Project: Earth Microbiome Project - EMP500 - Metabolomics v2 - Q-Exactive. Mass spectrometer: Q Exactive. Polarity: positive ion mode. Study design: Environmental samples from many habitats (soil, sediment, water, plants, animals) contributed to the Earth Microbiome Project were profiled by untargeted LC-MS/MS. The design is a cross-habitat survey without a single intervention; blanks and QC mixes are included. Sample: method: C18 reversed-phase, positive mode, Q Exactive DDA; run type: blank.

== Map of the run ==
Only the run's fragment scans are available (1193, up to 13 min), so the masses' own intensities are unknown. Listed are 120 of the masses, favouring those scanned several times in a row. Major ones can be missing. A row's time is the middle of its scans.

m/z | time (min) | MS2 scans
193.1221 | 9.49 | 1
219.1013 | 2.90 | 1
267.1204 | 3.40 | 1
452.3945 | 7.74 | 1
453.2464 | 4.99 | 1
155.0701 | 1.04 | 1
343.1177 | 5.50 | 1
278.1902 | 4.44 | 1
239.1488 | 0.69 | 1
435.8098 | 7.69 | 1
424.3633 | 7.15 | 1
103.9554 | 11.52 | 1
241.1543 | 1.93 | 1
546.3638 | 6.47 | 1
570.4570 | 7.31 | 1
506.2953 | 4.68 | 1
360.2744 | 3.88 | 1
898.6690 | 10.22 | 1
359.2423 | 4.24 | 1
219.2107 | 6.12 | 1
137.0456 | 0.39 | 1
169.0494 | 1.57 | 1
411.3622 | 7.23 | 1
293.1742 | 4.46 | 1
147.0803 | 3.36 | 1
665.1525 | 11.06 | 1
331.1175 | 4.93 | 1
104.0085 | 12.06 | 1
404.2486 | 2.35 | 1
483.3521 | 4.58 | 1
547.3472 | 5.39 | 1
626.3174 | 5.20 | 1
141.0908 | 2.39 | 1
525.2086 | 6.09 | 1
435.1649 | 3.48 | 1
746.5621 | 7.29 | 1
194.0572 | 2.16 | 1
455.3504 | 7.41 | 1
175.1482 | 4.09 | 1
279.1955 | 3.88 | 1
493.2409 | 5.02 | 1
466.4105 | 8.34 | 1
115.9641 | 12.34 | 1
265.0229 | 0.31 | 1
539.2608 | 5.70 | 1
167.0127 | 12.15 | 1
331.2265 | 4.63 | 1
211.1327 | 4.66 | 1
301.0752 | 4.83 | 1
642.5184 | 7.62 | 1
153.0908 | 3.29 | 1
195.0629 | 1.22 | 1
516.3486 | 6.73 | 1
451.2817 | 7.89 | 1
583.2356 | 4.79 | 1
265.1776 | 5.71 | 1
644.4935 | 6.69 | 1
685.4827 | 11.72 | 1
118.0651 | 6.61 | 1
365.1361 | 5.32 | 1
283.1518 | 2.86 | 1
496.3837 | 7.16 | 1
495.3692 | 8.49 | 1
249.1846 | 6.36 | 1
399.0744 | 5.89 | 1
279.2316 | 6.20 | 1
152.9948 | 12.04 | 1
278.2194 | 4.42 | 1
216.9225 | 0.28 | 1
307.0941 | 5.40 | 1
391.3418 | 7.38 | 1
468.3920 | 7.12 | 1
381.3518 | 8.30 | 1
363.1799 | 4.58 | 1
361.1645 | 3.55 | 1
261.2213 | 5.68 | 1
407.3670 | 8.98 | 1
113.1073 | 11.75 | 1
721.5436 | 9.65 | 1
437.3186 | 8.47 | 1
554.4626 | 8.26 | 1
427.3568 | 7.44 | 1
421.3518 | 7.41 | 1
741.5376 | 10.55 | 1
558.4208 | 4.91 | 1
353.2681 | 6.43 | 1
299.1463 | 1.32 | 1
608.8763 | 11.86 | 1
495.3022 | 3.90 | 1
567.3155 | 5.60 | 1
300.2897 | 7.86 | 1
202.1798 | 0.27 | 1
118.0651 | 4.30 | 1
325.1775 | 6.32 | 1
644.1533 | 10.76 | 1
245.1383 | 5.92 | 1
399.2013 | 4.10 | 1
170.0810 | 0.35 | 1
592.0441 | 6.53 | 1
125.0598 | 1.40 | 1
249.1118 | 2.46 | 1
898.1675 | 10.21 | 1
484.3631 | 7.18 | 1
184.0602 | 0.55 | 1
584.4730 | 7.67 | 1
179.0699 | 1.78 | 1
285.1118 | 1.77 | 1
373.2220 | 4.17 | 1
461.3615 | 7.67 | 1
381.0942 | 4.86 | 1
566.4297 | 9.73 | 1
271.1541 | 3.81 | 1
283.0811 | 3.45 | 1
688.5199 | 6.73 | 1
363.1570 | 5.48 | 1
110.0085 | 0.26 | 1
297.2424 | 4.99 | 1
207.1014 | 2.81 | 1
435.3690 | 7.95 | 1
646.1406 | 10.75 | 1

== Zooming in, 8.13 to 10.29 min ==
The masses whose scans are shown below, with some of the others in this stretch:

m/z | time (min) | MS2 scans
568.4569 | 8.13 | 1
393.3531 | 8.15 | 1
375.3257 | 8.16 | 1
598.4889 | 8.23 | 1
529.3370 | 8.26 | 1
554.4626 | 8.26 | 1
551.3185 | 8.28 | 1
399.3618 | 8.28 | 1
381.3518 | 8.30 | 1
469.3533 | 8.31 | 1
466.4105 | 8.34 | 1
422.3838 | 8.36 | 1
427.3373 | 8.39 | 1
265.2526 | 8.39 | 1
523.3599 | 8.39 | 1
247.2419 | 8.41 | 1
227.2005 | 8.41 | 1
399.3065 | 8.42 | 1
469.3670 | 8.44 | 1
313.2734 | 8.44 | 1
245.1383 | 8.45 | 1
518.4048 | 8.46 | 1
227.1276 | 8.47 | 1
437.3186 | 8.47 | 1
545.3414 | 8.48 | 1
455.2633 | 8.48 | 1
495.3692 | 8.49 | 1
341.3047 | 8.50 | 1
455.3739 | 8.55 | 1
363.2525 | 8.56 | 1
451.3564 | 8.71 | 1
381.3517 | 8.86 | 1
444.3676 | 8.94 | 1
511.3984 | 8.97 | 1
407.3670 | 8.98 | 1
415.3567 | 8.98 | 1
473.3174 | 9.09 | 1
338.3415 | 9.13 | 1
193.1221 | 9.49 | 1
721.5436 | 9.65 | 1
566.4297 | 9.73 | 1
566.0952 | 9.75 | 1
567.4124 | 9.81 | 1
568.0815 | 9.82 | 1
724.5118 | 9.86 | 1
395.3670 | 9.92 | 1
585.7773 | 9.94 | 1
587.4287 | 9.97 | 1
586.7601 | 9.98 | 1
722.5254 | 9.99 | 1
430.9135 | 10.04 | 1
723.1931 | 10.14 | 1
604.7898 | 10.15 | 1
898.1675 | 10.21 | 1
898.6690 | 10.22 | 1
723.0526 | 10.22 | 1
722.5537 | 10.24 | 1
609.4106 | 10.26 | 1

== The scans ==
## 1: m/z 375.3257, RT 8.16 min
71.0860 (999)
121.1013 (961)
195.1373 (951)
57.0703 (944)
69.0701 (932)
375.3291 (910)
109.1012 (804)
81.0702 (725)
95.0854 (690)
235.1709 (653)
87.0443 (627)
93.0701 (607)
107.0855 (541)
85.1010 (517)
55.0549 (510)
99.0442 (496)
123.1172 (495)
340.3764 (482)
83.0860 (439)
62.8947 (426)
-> Ion formula probably C25H43O2+.
Assigned peaks:
55.0549 C4H7+
57.0703 C4H9+
69.0701 C5H9+
71.0860 C5H11+
81.0702 C6H9+
83.0860 C6H11+
85.1010 C6H13+
87.0443 C4H7O2+
93.0701 C7H9+
95.0854 C7H11+
99.0442 C5H7O2+
107.0855 C8H11+
109.1012 C8H13+
121.1013 C9H13+
123.1172 C9H15+
195.1373 C12H19O2+
375.3291 precursor

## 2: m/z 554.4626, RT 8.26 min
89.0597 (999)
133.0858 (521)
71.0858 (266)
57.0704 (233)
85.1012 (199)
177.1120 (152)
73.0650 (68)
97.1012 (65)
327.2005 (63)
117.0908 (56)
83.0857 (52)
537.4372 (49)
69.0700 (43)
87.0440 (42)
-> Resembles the [M+NH4]+ spectrum of Polidocanol (CCCCCCCCCCCCOCCOCCOCCOCCOCCOCCOCCOCCOCCO, m/z 600.4681); the precursor differs by -CH2O2. (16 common, 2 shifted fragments) Ion C29H64NO8+, neutral C29H60O8. The scaffold is a hypothesis.
Assigned peaks:
57.0704 C4H9+
69.0700 C5H9+
71.0858 C5H11+
73.0650 C4H9O+
83.0857 C6H11+
85.1012 C6H13+
87.0440 C4H7O2+
97.1012 C7H13+
117.0908 C6H13O2+
327.2005 C14H31O8+
537.4372 C29H61O8+ (NH3 lost)

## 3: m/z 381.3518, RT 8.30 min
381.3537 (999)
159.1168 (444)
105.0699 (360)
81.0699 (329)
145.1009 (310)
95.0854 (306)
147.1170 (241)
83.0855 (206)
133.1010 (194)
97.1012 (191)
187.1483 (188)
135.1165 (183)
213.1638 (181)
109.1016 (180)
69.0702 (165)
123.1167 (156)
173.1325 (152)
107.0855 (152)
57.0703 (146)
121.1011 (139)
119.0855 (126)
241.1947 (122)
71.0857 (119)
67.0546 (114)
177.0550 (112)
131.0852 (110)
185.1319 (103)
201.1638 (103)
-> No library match. Formula candidates: C28H45+ 0.88. Under C28H45+: assigned ions: 241.1947 C18H25+, 213.1638 C16H21+, 201.1638 C15H21+, 187.1483 C14H19+, 185.1319 C14H17+, 173.1325 C13H17+, 159.1168 C12H15+, 147.1170 C11H15+, 145.1009 C11H13+, 135.1165 C10H15+, 133.1010 C10H13+, 131.0852 C10H11+, 123.1167 C9H15+, 121.1011 C9H13+, 119.0855 C9H11+, 109.1016 C8H13+, 107.0855 C8H11+, 105.0699 C8H9+, 97.1012 C7H13+, 95.0854 C7H11+, 83.0855 C6H11+, 81.0699 C6H9+, 71.0857 C5H11+, 69.0702 C5H9+, 67.0546 C5H7+, 57.0703 C4H9+.

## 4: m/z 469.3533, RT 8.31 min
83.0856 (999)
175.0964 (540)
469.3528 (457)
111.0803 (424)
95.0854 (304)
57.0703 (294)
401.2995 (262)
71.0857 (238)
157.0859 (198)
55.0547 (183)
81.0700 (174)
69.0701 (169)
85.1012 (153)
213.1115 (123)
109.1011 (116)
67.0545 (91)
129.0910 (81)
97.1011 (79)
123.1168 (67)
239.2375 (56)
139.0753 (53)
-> Ion formula probably C27H49O6+.
Assigned peaks:
55.0547 C4H7+
57.0703 C4H9+
67.0545 C5H7+
69.0701 C5H9+
71.0857 C5H11+
81.0700 C6H9+
83.0856 C6H11+
85.1012 C6H13+
95.0854 C7H11+
97.1011 C7H13+
109.1011 C8H13+
111.0803 C7H11O+
123.1168 C9H15+
129.0910 C7H13O2+
139.0753 C8H11O2+
157.0859 C8H13O3+
175.0964 C8H15O4+
213.1115 C11H17O4+
239.2375 C16H31O+
469.3528 precursor

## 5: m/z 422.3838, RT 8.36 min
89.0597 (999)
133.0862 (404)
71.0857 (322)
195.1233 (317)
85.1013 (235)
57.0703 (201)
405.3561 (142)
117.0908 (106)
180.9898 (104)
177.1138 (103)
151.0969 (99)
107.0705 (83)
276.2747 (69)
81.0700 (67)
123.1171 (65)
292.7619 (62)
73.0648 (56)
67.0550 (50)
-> Tentatively 2-[2-[2-(2-pentadecoxyethoxy)ethoxy]ethoxy]ethanol, CCCCCCCCCCCCCCCOCCOCCOCCOCCO or a related isomer (C23H48O5, [M+NH4]+).
Assigned peaks:
57.0703 C4H9+
67.0550 C5H7+
71.0857 C5H11+
73.0648 C4H9O+
81.0700 C6H9+
85.1013 C6H13+
107.0705 C4H11O3+
117.0908 C6H13O2+
123.1171 C9H15+
151.0969 C6H15O4+
195.1233 C8H19O5+
405.3561 C23H49O5+ (NH3 lost)

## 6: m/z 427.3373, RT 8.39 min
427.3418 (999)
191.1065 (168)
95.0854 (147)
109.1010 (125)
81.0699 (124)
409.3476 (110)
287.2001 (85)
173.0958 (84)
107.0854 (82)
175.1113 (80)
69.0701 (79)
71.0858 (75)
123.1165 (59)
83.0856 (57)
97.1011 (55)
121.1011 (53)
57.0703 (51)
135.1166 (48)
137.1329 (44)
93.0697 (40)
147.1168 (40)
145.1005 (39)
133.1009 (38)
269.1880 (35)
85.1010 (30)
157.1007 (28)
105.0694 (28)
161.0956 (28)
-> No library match. Formula: undetermined. By mass alone: 157.1007 C12H13+, 147.1168 C11H15+, 145.1005 C11H13+, 137.1329 C10H17+, 135.1166 C10H15+, 133.1009 C10H13+, 123.1165 C9H15+, 121.1011 C9H13+, 109.1010 C8H13+, 107.0854 C8H11+, 105.0694 C8H9+, 97.1011 C7H13+, 95.0854 C7H11+, 93.0697 C7H9+, 85.1010 C6H13+, 83.0856 C6H11+, 81.0699 C6H9+, 71.0858 C5H11+, 69.0701 C5H9+, 57.0703 C4H9+.

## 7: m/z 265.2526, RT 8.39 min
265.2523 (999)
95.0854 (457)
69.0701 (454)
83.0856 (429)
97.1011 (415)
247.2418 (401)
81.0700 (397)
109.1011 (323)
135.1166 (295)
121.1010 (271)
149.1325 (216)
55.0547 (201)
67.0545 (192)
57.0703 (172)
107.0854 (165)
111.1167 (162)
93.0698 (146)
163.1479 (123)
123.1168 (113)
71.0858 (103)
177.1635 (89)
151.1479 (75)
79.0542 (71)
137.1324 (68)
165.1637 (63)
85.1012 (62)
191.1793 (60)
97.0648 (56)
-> FA 18:1, C18H34O2, [M+H-H2O]+ (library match).
Assigned peaks:
55.0547 C4H7+
57.0703 C4H9+
67.0545 C5H7+
69.0701 C5H9+
71.0858 C5H11+
79.0542 C6H7+
81.0700 C6H9+
83.0856 C6H11+
85.1012 C6H13+
93.0698 C7H9+
95.0854 C7H11+
97.0648 C6H9O+
97.1011 C7H13+
107.0854 C8H11+
109.1011 C8H13+
111.1167 C8H15+
121.1010 C9H13+
123.1168 C9H15+
135.1166 C10H15+
137.1324 C10H17+
149.1325 C11H17+
151.1479 C11H19+
163.1479 C12H19+
165.1637 C12H21+
177.1635 C13H21+ (C5H12O lost)
191.1793 C14H23+ (C4H10O lost)
247.2418 C18H31+ (H2O lost)
265.2523 precursor

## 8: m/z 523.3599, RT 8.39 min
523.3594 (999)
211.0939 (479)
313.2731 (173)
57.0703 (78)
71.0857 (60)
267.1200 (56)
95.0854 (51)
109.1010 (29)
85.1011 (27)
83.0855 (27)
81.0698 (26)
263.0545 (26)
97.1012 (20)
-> Ion formula probably C28H52NaO7+.
Assigned peaks:
57.0703 C4H9+
71.0857 C5H11+
81.0698 C6H9+
83.0855 C6H11+
85.1011 C6H13+
95.0854 C7H11+
97.1012 C7H13+
109.1010 C8H13+
211.0939 C9H16NaO4+
267.1200 C12H20NaO5+
313.2731 C19H37O3+
523.3594 precursor

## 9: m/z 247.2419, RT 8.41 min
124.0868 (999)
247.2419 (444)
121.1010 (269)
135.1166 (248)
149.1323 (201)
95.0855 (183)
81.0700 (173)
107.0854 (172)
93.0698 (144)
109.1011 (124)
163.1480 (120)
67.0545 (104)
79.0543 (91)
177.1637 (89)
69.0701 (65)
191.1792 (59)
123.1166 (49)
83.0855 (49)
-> Elutes with scan 7, and the two masses fit one molecule, C18H34O2, as [M+H-H2O]+ there and [M+H-2H2O]+ here. That would make the ion C18H31+.
Chance of each structure:
octadeca-7,9,12-trien-6-ol, CCCCCC=CCC=CC=CC(O)CCCCC as [M+H-H2O]+, p=0.16
octadeca-9,12,15-trien-8-ol, CCC=CCC=CCC=CC(O)CCCCCCC as [M+H-H2O]+, p=0.08
octadeca-3,6,9,12-tetraene, CCC=CCC=CCC=CCC=CCCCCC as [M+H]+, p=0.06
none of these, p=0.70
Assigned peaks:
67.0545 C5H7+
69.0701 C5H9+
79.0543 C6H7+
81.0700 C6H9+
83.0855 C6H11+
93.0698 C7H9+
95.0855 C7H11+
107.0854 C8H11+
109.1011 C8H13+
121.1010 C9H13+
123.1166 C9H15+
135.1166 C10H15+
149.1323 C11H17+ (C7H14 lost)
163.1480 C12H19+ (C6H12 lost)
177.1637 C13H21+ (C5H10 lost)
191.1792 C14H23+ (C4H8 lost)
247.2419 precursor

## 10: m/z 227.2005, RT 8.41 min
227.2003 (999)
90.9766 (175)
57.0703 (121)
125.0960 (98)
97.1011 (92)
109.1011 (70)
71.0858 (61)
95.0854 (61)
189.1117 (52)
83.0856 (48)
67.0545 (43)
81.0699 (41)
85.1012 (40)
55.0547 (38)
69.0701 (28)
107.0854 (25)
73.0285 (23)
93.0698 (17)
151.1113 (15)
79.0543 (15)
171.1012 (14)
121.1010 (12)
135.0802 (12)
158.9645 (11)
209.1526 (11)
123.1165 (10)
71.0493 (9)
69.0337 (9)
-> Ion formula C14H27O2+; adduct and structure open.
Assigned peaks:
55.0547 C4H7+
57.0703 C4H9+
67.0545 C5H7+
69.0337 C4H5O+
69.0701 C5H9+
71.0493 C4H7O+
71.0858 C5H11+
73.0285 C3H5O2+
79.0543 C6H7+
81.0699 C6H9+
83.0856 C6H11+
85.1012 C6H13+
93.0698 C7H9+
95.0854 C7H11+
97.1011 C7H13+
107.0854 C8H11+
109.1011 C8H13+
121.1010 C9H13+
123.1165 C9H15+
125.0960 C8H13O+
227.2003 precursor

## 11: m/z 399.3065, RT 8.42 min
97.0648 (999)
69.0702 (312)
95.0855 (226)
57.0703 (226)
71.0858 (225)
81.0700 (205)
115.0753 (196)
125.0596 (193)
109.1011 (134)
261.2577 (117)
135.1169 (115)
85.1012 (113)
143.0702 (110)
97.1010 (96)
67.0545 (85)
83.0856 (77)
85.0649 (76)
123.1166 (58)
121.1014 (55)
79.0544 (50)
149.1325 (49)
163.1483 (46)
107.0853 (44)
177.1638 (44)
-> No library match. Formula: undetermined. By mass alone: 143.0702 C7H11O3+, 135.1169 C10H15+, 125.0596 C7H9O2+, 123.1166 C9H15+, 121.1014 C9H13+, 115.0753 C6H11O2+, 109.1011 C8H13+, 97.1010 C7H13+, 97.0648 C6H9O+, 95.0855 C7H11+, 85.1012 C6H13+, 85.0649 C5H9O+, 83.0856 C6H11+, 81.0700 C6H9+, 79.0544 C6H7+, 71.0858 C5H11+, 69.0702 C5H9+, 67.0545 C5H7+, 57.0703 C4H9+.

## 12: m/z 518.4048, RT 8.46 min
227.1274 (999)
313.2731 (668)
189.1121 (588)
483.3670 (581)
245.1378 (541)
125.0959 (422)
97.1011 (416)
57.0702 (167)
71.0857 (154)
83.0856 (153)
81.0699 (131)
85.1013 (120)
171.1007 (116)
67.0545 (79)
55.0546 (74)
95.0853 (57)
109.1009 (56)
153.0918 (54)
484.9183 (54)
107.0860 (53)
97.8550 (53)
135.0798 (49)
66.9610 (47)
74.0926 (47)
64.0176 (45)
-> Ion formula probably C28H56NO7+.
Assigned peaks:
55.0546 C4H7+
57.0702 C4H9+
67.0545 C5H7+
71.0857 C5H11+
81.0699 C6H9+
83.0856 C6H11+
85.1013 C6H13+
95.0853 C7H11+
97.1011 C7H13+
107.0860 C8H11+
109.1009 C8H13+
125.0959 C8H13O+
135.0798 C9H11O+
153.0918 C9H13O2+
171.1007 C9H15O3+
189.1121 C9H17O4+
227.1274 C12H19O4+
245.1378 C12H21O5+
313.2731 C19H37O3+
483.3670 C28H51O6+ (H2O + NH3 lost)

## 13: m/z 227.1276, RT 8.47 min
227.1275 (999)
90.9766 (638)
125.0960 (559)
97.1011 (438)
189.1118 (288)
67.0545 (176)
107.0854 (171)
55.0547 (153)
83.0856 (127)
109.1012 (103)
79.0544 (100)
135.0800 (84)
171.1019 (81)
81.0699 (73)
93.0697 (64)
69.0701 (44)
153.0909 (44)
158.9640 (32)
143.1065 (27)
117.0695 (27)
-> Ion formula C12H19O4+; adduct and structure open.
Assigned peaks:
55.0547 C4H7+
67.0545 C5H7+
69.0701 C5H9+
79.0544 C6H7+
81.0699 C6H9+
83.0856 C6H11+
93.0697 C7H9+
97.1011 C7H13+
107.0854 C8H11+
109.1012 C8H13+
117.0695 C9H9+
125.0960 C8H13O+
135.0800 C9H11O+ (C3H8O3 lost)
143.1065 C8H15O2+ (C4H4O2 lost)
153.0909 C9H13O2+ (C3H6O2 lost)
171.1019 C9H15O3+ (C3H4O lost)
189.1118 C9H17O4+ (C3H2 lost)
227.1275 precursor

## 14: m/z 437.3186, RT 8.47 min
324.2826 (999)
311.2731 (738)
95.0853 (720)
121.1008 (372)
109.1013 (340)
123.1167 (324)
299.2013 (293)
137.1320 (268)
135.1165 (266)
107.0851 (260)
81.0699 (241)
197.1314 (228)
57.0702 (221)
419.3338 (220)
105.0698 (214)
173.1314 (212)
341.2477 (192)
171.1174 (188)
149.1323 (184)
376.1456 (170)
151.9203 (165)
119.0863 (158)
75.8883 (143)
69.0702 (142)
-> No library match. Formula: undetermined. By mass alone: 149.1323 C11H17+, 137.1320 C10H17+, 135.1165 C10H15+, 123.1167 C9H15+, 121.1008 C9H13+, 109.1013 C8H13+, 107.0851 C8H11+, 105.0698 C8H9+, 95.0853 C7H11+, 81.0699 C6H9+, 69.0702 C5H9+, 57.0702 C4H9+.

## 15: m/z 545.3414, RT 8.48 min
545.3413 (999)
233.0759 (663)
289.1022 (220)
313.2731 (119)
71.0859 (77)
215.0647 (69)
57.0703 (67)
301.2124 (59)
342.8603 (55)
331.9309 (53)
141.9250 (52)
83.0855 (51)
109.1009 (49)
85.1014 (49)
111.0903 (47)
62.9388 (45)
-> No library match. Formula: undetermined. By mass alone: 109.1009 C8H13+, 85.1014 C6H13+, 83.0855 C6H11+, 71.0859 C5H11+, 57.0703 C4H9+.

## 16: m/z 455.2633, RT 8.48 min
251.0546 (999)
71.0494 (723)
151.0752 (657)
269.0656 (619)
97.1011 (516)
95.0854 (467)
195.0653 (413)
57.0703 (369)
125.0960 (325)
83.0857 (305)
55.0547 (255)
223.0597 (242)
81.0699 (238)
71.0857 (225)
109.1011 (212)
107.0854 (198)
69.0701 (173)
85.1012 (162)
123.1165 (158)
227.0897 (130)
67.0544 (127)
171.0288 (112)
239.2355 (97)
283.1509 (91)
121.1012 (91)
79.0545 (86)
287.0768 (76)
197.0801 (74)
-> Ion formula probably C24H39O8+. A better scan would help confirm this.
Assigned peaks:
55.0547 C4H7+
57.0703 C4H9+
67.0544 C5H7+
69.0701 C5H9+
71.0494 C4H7O+
71.0857 C5H11+
79.0545 C6H7+
81.0699 C6H9+
83.0857 C6H11+
85.1012 C6H13+
95.0854 C7H11+
97.1011 C7H13+
107.0854 C8H11+
109.1011 C8H13+
121.1012 C9H13+
123.1165 C9H15+
125.0960 C8H13O+
151.0752 C9H11O2+
171.0288 C7H7O5+
195.0653 C10H11O4+
197.0801 C10H13O4+
223.0597 C11H11O5+
269.0656 C12H13O7+
287.0768 C12H15O8+

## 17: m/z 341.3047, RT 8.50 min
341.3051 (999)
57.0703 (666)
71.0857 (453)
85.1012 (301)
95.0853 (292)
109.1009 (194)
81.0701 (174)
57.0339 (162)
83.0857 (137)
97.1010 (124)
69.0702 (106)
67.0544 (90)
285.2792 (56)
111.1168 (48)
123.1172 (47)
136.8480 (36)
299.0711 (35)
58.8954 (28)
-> Tentatively the lipid MG 18:0 (C21H42O4, [M+H-H2O]+).
Assigned peaks:
57.0339 C3H5O+
57.0703 C4H9+
67.0544 C5H7+
69.0702 C5H9+
71.0857 C5H11+
81.0701 C6H9+
83.0857 C6H11+
85.1012 C6H13+
95.0853 C7H11+
97.1010 C7H13+
109.1009 C8H13+
111.1168 C8H15+
123.1172 C9H15+
285.2792 C18H37O2+ (C3H4O lost)
341.3051 precursor

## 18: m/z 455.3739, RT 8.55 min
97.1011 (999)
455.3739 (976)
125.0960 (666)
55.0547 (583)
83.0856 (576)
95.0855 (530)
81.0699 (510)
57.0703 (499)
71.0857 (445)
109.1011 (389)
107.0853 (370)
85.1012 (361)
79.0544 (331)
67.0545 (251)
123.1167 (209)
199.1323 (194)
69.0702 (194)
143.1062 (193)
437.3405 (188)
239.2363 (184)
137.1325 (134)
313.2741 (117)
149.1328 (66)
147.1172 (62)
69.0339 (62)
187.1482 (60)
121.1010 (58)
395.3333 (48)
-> Ion formula probably C27H51O5+. Likely class: Glycerolipids.
Assigned peaks:
55.0547 C4H7+
57.0703 C4H9+
67.0545 C5H7+
69.0339 C4H5O+
69.0702 C5H9+
71.0857 C5H11+
79.0544 C6H7+
81.0699 C6H9+
83.0856 C6H11+
85.1012 C6H13+
95.0855 C7H11+
97.1011 C7H13+
107.0853 C8H11+
109.1011 C8H13+
121.1010 C9H13+
123.1167 C9H15+
125.0960 C8H13O+
137.1325 C10H17+
143.1062 C8H15O2+
147.1172 C11H15+
149.1328 C11H17+
187.1482 C14H19+
199.1323 C11H19O3+
239.2363 C16H31O+
313.2741 C19H37O3+
455.3739 precursor

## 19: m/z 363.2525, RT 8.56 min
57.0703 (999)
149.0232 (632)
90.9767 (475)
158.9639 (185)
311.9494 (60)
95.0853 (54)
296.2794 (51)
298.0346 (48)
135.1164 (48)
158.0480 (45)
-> Tentatively Diheptyl phthalate, CCCCCCCOC(=O)c1ccccc1C(=O)OCCCCCCC or a related isomer (C22H34O4, [M+H]+). Likely class: Benzene and substituted derivatives.
Assigned peaks:
57.0703 C4H9+
95.0853 C7H11+
135.1164 C10H15+
149.0232 C8H5O3+

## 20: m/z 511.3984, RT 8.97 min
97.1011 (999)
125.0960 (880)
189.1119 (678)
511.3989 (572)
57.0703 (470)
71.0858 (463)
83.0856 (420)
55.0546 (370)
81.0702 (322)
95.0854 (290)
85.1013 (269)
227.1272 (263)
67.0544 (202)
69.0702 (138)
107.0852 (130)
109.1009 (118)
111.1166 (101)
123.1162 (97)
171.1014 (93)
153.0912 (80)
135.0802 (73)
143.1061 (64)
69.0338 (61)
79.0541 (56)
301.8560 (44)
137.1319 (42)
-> Ion formula probably C30H55O6+. Likely class: Glycerolipids.
Assigned peaks:
55.0546 C4H7+
57.0703 C4H9+
67.0544 C5H7+
69.0338 C4H5O+
69.0702 C5H9+
71.0858 C5H11+
79.0541 C6H7+
81.0702 C6H9+
83.0856 C6H11+
85.1013 C6H13+
95.0854 C7H11+
97.1011 C7H13+
107.0852 C8H11+
109.1009 C8H13+
111.1166 C8H15+
123.1162 C9H15+
125.0960 C8H13O+
135.0802 C9H11O+
137.1319 C10H17+
143.1061 C8H15O2+
153.0912 C9H13O2+
171.1014 C9H15O3+
189.1119 C9H17O4+
227.1272 C12H19O4+
511.3989 precursor

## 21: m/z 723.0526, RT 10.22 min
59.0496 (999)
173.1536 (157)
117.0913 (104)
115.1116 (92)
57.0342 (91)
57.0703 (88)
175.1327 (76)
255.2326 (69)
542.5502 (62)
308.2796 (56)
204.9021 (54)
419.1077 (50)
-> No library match. Formula: undetermined. By mass alone: 173.1536 C10H21O2+, 117.0913 C6H13O2+, 115.1116 C7H15O+, 59.0496 C3H7O+, 57.0703 C4H9+.

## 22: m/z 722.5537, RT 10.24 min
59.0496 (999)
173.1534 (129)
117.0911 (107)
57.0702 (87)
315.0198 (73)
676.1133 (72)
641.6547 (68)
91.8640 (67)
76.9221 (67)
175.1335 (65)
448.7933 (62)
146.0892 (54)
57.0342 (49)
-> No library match. Formula candidates: C40H77NNaO8+ 0.27. By mass alone: 173.1534 C10H21O2+, 117.0911 C6H13O2+, 59.0496 C3H7O+, 57.0702 C4H9+.

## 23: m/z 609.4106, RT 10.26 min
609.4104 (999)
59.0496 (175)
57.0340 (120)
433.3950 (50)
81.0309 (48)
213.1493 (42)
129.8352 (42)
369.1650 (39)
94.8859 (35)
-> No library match. Formula: undetermined. By mass alone: 59.0496 C3H7O+, 57.0340 C3H5O+.

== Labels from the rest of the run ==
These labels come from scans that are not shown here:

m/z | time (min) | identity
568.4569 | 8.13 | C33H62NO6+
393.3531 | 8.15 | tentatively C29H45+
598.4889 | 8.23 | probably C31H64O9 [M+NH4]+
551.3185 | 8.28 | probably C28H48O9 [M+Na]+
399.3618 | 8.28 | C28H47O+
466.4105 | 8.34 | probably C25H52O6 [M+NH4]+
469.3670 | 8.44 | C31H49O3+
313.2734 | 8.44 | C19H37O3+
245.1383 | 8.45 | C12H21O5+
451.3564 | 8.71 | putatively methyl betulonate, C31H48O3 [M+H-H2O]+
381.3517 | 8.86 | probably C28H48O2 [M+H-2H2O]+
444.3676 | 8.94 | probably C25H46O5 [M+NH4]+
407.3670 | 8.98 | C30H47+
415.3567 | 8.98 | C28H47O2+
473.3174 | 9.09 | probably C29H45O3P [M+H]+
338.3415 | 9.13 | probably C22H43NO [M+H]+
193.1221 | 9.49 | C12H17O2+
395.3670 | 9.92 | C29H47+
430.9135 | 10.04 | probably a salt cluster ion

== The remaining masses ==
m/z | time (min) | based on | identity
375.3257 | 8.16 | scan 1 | tentatively C25H43O2+
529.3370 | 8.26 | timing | probably [M+H]+ of the molecule that gives 551.3185 (C28H48O9)
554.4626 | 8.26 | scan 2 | probably C29H60O8 [M+NH4]+
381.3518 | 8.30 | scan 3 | unlabelled
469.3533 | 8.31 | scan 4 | tentatively C27H49O6+
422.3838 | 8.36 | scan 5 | tentatively 2-[2-[2-(2-pentadecoxyethoxy)ethoxy]ethoxy]ethanol or an isomer, C23H48O5 [M+NH4]+, usually a lab contaminant
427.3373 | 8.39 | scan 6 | unlabelled
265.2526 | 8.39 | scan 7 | putatively FA 18:1, C18H34O2 [M+H-H2O]+
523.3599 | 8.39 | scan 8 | tentatively C28H52NaO7+
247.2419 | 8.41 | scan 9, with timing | probably [M+H-2H2O]+ of the molecule that gives 265.2526 (putatively FA 18:1)
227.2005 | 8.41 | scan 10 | C14H27O2+
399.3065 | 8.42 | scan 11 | unlabelled
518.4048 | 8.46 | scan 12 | tentatively C28H56NO7+
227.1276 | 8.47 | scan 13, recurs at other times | C12H19O4+ (perhaps background, or a peak's tail)
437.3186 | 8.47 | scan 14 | unlabelled
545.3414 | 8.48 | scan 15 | unlabelled
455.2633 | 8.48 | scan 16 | tentatively C24H39O8+
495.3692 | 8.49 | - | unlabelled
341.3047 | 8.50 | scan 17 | tentatively MG 18:0, C21H42O4 [M+H-H2O]+
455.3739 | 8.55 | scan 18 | tentatively C27H51O5+
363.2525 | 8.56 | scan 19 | tentatively Diheptyl phthalate or an isomer, C22H34O4 [M+H]+, usually a lab contaminant
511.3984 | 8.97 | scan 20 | tentatively C30H55O6+
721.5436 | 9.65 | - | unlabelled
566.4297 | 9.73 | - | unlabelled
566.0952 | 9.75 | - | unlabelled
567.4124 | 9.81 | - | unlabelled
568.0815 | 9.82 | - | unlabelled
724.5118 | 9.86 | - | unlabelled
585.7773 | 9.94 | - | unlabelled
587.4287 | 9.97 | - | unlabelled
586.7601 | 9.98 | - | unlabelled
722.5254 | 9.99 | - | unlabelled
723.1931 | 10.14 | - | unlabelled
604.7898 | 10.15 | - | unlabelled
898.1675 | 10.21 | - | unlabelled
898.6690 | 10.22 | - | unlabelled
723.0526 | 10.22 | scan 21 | unlabelled
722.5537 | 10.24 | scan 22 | unlabelled
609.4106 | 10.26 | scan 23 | unlabelled

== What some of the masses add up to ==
- At 8.28 min, 2 masses probably come from one molecule, C28H48O9: 551.3185 [M+Na]+ and 529.3370 [M+H]+.
- At 8.39 min, 2 masses probably come from one molecule, putatively FA 18:1 (C18H34O2): 265.2526 [M+H-H2O]+ and 247.2419 [M+H-2H2O]+.